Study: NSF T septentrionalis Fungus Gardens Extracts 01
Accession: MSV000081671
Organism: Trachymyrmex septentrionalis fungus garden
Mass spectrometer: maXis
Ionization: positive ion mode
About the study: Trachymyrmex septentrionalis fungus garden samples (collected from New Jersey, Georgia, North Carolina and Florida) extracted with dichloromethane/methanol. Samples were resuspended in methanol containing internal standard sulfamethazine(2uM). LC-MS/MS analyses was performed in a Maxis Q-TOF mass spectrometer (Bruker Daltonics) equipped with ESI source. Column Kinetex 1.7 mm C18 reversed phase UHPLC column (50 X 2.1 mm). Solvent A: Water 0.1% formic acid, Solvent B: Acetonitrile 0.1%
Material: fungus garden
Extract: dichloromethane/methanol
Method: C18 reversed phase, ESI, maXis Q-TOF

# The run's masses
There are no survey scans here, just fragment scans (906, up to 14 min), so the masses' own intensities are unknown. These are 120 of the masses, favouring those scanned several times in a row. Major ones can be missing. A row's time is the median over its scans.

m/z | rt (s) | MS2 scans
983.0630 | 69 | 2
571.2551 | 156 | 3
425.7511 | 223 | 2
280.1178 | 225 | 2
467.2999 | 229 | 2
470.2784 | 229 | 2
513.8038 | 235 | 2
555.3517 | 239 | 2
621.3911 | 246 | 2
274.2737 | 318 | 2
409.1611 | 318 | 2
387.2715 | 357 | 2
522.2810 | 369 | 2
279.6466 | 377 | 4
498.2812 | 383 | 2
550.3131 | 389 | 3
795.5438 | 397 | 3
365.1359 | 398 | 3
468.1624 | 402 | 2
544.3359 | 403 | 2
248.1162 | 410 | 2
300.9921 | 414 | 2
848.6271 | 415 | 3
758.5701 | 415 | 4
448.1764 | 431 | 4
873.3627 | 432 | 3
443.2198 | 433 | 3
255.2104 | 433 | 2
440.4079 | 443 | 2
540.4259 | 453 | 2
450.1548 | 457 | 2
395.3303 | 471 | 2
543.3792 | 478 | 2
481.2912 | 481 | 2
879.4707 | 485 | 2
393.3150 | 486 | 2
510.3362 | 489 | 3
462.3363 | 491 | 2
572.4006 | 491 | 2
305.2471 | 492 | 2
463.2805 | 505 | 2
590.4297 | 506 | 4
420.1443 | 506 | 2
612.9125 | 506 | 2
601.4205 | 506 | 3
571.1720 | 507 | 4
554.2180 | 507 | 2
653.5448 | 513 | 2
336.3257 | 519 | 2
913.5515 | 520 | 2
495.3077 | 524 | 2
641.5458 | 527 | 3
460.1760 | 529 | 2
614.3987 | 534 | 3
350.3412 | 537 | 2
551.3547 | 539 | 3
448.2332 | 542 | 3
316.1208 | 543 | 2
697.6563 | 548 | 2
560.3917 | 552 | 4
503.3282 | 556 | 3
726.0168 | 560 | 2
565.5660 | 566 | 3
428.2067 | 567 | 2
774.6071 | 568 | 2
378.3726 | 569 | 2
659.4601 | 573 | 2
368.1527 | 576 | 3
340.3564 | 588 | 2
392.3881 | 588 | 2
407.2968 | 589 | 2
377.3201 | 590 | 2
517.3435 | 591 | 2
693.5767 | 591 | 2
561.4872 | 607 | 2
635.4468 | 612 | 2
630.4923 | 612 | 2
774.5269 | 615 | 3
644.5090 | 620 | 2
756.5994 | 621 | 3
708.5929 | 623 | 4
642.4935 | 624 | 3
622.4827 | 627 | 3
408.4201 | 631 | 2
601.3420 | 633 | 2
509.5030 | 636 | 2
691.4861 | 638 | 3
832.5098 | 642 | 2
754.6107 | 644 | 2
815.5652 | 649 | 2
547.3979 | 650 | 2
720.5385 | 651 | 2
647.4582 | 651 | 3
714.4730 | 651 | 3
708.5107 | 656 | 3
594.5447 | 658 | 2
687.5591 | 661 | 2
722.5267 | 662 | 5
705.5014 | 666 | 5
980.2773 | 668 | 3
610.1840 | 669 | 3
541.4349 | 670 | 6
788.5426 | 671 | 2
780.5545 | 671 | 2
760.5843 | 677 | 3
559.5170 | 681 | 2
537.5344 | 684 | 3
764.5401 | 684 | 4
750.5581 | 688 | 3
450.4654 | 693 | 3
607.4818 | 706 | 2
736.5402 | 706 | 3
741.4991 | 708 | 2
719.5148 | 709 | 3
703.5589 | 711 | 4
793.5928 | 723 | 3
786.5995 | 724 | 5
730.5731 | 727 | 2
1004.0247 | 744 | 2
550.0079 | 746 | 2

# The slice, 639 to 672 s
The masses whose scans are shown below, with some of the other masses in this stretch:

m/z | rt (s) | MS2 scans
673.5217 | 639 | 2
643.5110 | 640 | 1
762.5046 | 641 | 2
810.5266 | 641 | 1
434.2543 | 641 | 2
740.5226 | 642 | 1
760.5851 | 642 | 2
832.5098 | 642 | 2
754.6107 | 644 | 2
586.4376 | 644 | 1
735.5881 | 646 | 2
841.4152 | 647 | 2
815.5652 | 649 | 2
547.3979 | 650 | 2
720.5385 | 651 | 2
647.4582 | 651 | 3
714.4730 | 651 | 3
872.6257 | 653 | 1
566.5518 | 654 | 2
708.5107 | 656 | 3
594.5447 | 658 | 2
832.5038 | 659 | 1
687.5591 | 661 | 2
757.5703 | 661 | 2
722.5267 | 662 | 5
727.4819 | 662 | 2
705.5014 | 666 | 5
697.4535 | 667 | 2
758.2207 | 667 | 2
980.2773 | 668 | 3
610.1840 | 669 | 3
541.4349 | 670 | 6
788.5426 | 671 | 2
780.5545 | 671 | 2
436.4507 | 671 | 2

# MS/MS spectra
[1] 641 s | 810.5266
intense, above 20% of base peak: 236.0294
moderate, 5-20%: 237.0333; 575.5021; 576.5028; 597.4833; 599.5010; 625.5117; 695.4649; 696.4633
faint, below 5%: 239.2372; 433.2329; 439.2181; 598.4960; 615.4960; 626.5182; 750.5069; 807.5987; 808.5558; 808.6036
Likely formula C42H78NO10P ([M+Na]+, ion C42H78NNaO10P+). Likely class: Glycerophospholipids.
Peak formulas, by exact mass: 236.0294 C5H12NNaO6P+

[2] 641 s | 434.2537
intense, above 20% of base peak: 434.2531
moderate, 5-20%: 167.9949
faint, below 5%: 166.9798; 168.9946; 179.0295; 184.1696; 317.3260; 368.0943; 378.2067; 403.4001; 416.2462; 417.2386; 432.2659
Tentative composition C24H36NO6+. This scan alone may not settle the call.

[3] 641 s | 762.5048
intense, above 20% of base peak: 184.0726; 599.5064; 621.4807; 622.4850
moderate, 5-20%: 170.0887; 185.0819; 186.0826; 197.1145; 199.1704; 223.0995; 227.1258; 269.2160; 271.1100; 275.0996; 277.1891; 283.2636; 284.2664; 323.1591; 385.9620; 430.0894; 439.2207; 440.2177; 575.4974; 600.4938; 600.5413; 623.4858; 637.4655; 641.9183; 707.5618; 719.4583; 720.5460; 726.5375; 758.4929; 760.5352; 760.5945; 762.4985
The ion is C41H74NNaO8P+. Likely class: Glycerophospholipids. This ion alone may not settle the call.
Peak formulas, by exact mass: 762.4985 C41H74NNaO8P+ (precursor); 719.4583 C39H69NaO8P+ (loss of C2H5N); 600.4938 C36H67NNaO4+ (loss of C5H7O4P); 439.2207 C21H37NaO6P+; 323.1591 C12H29NaO6P+; 283.2636 C18H35O2+; 227.1258 C10H20NaO4+; 197.1145 C9H18NaO3+

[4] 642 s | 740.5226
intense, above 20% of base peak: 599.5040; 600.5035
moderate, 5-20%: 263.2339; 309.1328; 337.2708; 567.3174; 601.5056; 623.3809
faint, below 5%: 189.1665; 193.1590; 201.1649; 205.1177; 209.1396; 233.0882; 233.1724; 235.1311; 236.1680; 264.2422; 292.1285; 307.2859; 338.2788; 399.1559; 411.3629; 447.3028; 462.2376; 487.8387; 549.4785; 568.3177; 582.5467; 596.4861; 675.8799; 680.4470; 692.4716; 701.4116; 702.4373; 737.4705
Fragments are those of a phosphatidylethanolamine. Mass fits PE 36:4, C41H74NO8P, as [M+H]+.
Peak formulas, by exact mass: 599.5040 C39H67O4+ (loss of C2H8NO4P)

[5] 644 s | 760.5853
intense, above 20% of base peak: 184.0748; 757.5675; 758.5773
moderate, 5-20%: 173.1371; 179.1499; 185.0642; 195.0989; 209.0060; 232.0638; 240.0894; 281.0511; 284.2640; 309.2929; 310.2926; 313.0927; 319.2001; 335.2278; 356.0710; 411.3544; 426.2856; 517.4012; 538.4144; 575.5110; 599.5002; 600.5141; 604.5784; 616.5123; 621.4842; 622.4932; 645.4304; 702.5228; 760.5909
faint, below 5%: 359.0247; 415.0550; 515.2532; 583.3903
Likely formula C42H82NO8P ([M+H]+, ion C42H83NO8P+). Likely class: Glycerophospholipids.
Peak formulas, by exact mass: 760.5909 C42H83NO8P+ (precursor); 621.4842 C34H70O7P+ (loss of C8H13NO); 604.5784 C36H79NO3P+ (loss of C6H4O5); 599.5002 C39H67O4+; 517.4012 C29H58O5P+; 184.0748 C12H10NO+

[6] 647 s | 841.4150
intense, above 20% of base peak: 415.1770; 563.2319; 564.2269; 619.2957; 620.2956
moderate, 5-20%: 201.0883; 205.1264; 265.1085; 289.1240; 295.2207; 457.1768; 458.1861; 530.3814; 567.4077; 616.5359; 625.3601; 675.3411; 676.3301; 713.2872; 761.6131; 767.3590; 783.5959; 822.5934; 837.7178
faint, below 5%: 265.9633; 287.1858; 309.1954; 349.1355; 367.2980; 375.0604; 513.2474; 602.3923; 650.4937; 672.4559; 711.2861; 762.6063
Tentative composition C49H61O12+. This scan alone may not settle the call.

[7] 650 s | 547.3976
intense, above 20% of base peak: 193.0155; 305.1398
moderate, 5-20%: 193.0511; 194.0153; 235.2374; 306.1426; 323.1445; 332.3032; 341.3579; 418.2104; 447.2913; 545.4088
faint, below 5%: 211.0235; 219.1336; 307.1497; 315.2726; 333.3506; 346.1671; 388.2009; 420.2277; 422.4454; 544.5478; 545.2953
The ion is C33H55O6+. This scan alone may not settle the call.

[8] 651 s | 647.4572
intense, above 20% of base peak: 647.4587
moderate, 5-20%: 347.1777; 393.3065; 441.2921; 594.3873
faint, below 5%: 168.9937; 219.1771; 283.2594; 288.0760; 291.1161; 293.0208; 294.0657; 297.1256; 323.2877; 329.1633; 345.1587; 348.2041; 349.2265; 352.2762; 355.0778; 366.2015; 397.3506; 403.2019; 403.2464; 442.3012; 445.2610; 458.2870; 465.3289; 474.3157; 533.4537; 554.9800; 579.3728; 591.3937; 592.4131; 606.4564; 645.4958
The ion is C42H64O3P+. This scan alone may not settle the call.

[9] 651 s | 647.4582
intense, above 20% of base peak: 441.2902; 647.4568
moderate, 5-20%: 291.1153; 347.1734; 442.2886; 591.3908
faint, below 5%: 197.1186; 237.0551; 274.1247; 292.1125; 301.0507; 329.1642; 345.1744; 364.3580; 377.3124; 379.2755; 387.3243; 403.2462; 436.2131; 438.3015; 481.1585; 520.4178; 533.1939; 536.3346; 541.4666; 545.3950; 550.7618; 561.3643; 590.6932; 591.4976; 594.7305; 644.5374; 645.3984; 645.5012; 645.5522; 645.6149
The ion is C42H64O3P+. This scan alone may not settle the call.

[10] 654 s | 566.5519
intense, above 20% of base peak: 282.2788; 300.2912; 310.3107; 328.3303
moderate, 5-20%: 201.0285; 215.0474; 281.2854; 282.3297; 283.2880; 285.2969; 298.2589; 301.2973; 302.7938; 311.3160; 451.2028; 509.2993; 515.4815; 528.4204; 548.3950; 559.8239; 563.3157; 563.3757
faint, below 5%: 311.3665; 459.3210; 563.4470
The ion is C36H72NO3+. This scan alone may not settle the call.
Peak formulas, by exact mass: 311.3665 C22H47+; 310.3107 C20H40NO+; 282.2788 C18H36NO+

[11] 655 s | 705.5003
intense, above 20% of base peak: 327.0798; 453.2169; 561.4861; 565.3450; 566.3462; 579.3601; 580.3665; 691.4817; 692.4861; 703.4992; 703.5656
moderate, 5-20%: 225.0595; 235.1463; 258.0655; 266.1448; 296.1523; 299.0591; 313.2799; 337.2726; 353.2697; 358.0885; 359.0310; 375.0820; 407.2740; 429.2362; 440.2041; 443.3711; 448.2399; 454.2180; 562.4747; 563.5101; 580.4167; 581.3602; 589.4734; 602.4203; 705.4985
Tentative composition C45H70O4P+. This scan alone may not settle the call.
Candidates for C45H69O4P [M+H]+, with the chance of each: tris(2-nonylphenyl) phosphate, CCCCCCCCCc1ccccc1OP(=O)(Oc1ccccc1CCCCCCCCC)Oc1ccccc1CCCCCCCCC, p=0.15; tris(4-nonylphenyl) phosphate, CCCCCCCCCc1ccc(OP(=O)(Oc2ccc(CCCCCCCCC)cc2)Oc2ccc(CCCCCCCCC)cc2)cc1, p=0.04; something else, p=0.81
Peak formulas, by exact mass: 705.4985 C45H70O4P+ (precursor); 691.4817 C44H68O4P+ (loss of CH2); 580.3665 C36H53O4P+•; 579.3601 C36H52O4P+ (loss of C9H18); 565.3450 C35H50O4P+ (loss of C10H20); 453.2169 C27H34O4P+; 235.1463 C11H24O3P+

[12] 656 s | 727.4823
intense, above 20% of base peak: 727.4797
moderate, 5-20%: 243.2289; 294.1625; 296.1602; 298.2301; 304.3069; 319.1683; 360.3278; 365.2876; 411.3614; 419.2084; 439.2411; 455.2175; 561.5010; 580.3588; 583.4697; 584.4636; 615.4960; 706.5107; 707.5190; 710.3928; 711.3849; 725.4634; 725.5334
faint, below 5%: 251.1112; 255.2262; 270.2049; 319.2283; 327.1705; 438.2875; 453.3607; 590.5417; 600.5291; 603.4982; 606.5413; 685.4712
Losses from the precursor: C2H2O to 685.4712.

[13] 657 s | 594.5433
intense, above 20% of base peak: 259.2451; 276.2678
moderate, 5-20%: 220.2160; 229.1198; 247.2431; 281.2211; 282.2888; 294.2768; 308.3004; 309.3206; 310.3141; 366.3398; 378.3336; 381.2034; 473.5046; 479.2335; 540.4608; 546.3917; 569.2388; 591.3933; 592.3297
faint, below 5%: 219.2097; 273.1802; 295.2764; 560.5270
Tentative composition C37H72NO4+.
Peak formulas, by exact mass: 276.2678 C19H34N+; 219.2097 C16H27+

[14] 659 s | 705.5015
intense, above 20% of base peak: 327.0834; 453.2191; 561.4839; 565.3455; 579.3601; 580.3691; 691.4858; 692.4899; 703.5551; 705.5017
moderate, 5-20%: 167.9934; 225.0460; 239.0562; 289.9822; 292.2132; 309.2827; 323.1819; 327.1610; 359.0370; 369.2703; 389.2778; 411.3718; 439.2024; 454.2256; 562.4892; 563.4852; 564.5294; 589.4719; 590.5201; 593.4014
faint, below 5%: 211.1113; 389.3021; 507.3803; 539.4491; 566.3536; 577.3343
Tentative composition C45H70O4P+. This scan alone may not settle the call.
Candidates for C45H69O4P [M+H]+, with the chance of each: tris(2-nonylphenyl) phosphate, CCCCCCCCCc1ccccc1OP(=O)(Oc1ccccc1CCCCCCCCC)Oc1ccccc1CCCCCCCCC, p=0.13; tris(4-nonylphenyl) phosphate, CCCCCCCCCc1ccc(OP(=O)(Oc2ccc(CCCCCCCCC)cc2)Oc2ccc(CCCCCCCCC)cc2)cc1, p=0.03; something else, p=0.84
Peak formulas, by exact mass: 705.5017 C45H70O4P+ (precursor); 691.4858 C44H68O4P+ (loss of CH2); 589.4719 C37H66O3P+ (loss of C8H4O); 580.3691 C36H53O4P+•; 579.3601 C36H52O4P+ (loss of C9H18); 565.3455 C35H50O4P+ (loss of C10H20); 454.2256 C27H35O4P+•; 453.2191 C27H34O4P+; 439.2024 C26H32O4P+; 211.1113 C15H15O+

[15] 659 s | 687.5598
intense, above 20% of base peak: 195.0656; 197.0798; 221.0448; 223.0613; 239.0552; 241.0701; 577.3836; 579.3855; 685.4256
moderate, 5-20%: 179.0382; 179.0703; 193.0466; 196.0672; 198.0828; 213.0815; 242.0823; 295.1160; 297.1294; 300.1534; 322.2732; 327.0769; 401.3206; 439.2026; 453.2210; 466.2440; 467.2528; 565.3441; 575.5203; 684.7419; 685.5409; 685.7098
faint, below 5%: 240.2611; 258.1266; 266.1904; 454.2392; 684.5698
Tentative composition C39H76NO8+. The selected precursor is its M+1 isotope peak.

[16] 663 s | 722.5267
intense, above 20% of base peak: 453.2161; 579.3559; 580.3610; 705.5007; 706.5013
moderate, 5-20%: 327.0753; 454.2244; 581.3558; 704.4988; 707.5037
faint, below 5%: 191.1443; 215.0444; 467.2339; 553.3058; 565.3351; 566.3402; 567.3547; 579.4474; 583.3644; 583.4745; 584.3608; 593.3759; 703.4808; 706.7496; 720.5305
Tentative composition C45H73NO4P+. This ion alone may not settle the call.

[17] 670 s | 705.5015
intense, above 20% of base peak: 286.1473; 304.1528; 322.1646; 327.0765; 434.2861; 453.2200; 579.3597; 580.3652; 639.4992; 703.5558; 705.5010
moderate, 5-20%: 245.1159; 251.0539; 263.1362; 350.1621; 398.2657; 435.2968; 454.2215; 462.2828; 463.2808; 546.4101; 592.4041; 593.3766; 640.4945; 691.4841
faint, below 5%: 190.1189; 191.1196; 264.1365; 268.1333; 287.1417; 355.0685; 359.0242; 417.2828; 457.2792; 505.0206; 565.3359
Tentative composition C45H70O4P+. This scan alone may not settle the call.
Candidates for C45H69O4P [M+H]+, with the chance of each: tris(4-nonylphenyl) phosphate, CCCCCCCCCc1ccc(OP(=O)(Oc2ccc(CCCCCCCCC)cc2)Oc2ccc(CCCCCCCCC)cc2)cc1, p=0.05; tris(2-nonylphenyl) phosphate, CCCCCCCCCc1ccccc1OP(=O)(Oc1ccccc1CCCCCCCCC)Oc1ccccc1CCCCCCCCC, p=0.05; something else, p=0.90
Peak formulas, by exact mass: 705.5010 C45H70O4P+ (precursor); 691.4841 C44H68O4P+ (loss of CH2); 593.3766 C37H54O4P+ (loss of C8H16); 579.3597 C36H52O4P+ (loss of C9H18); 453.2200 C27H34O4P+; 350.1621 C19H27O4P+•; 327.0765 C18H16O4P+

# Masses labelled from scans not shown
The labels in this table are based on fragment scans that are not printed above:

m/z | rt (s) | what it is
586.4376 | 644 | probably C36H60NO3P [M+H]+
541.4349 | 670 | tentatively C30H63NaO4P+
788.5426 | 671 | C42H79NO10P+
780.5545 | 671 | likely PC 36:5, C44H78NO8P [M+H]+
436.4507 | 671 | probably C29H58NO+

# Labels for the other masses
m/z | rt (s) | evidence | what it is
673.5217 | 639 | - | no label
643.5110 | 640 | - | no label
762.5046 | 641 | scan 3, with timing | probably [M+Na]+ of the molecule that gives 740.5226 (PE 36:4)
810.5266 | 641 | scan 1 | probably C42H78NO10P [M+Na]+
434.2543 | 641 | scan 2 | tentatively C24H36NO6+
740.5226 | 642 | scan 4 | PE 36:4, C41H74NO8P [M+H]+
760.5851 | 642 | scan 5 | probably C42H82NO8P [M+H]+
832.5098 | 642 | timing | probably [M+2Na-H]+ of the molecule that gives 810.5266 (C42H78NO10P)
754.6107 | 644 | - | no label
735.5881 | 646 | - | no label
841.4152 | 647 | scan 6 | tentatively C49H61O12+
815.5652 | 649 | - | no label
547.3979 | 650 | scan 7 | probably C33H55O6+
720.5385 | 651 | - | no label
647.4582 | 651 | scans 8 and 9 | probably C42H64O3P+
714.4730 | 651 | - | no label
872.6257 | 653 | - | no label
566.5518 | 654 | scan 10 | probably C36H72NO3+
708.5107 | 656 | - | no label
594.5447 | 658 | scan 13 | tentatively C37H72NO4+
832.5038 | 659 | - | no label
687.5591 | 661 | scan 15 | perhaps an isotope peak of C39H76NO8+
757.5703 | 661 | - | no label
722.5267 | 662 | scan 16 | tentatively C45H73NO4P+
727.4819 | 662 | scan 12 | no label
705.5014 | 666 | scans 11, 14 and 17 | tentatively C45H70O4P+
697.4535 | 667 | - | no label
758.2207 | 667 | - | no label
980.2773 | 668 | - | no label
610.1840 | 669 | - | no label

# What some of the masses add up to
- At 641 s, 2 masses probably come from one molecule, C42H78NO10P: 810.5266 [M+Na]+ and 832.5098 [M+2Na-H]+.
- At 642 s, 2 masses probably come from one molecule, PE 36:4 (C41H74NO8P): 740.5226 [M+H]+ and 762.5046 [M+Na]+.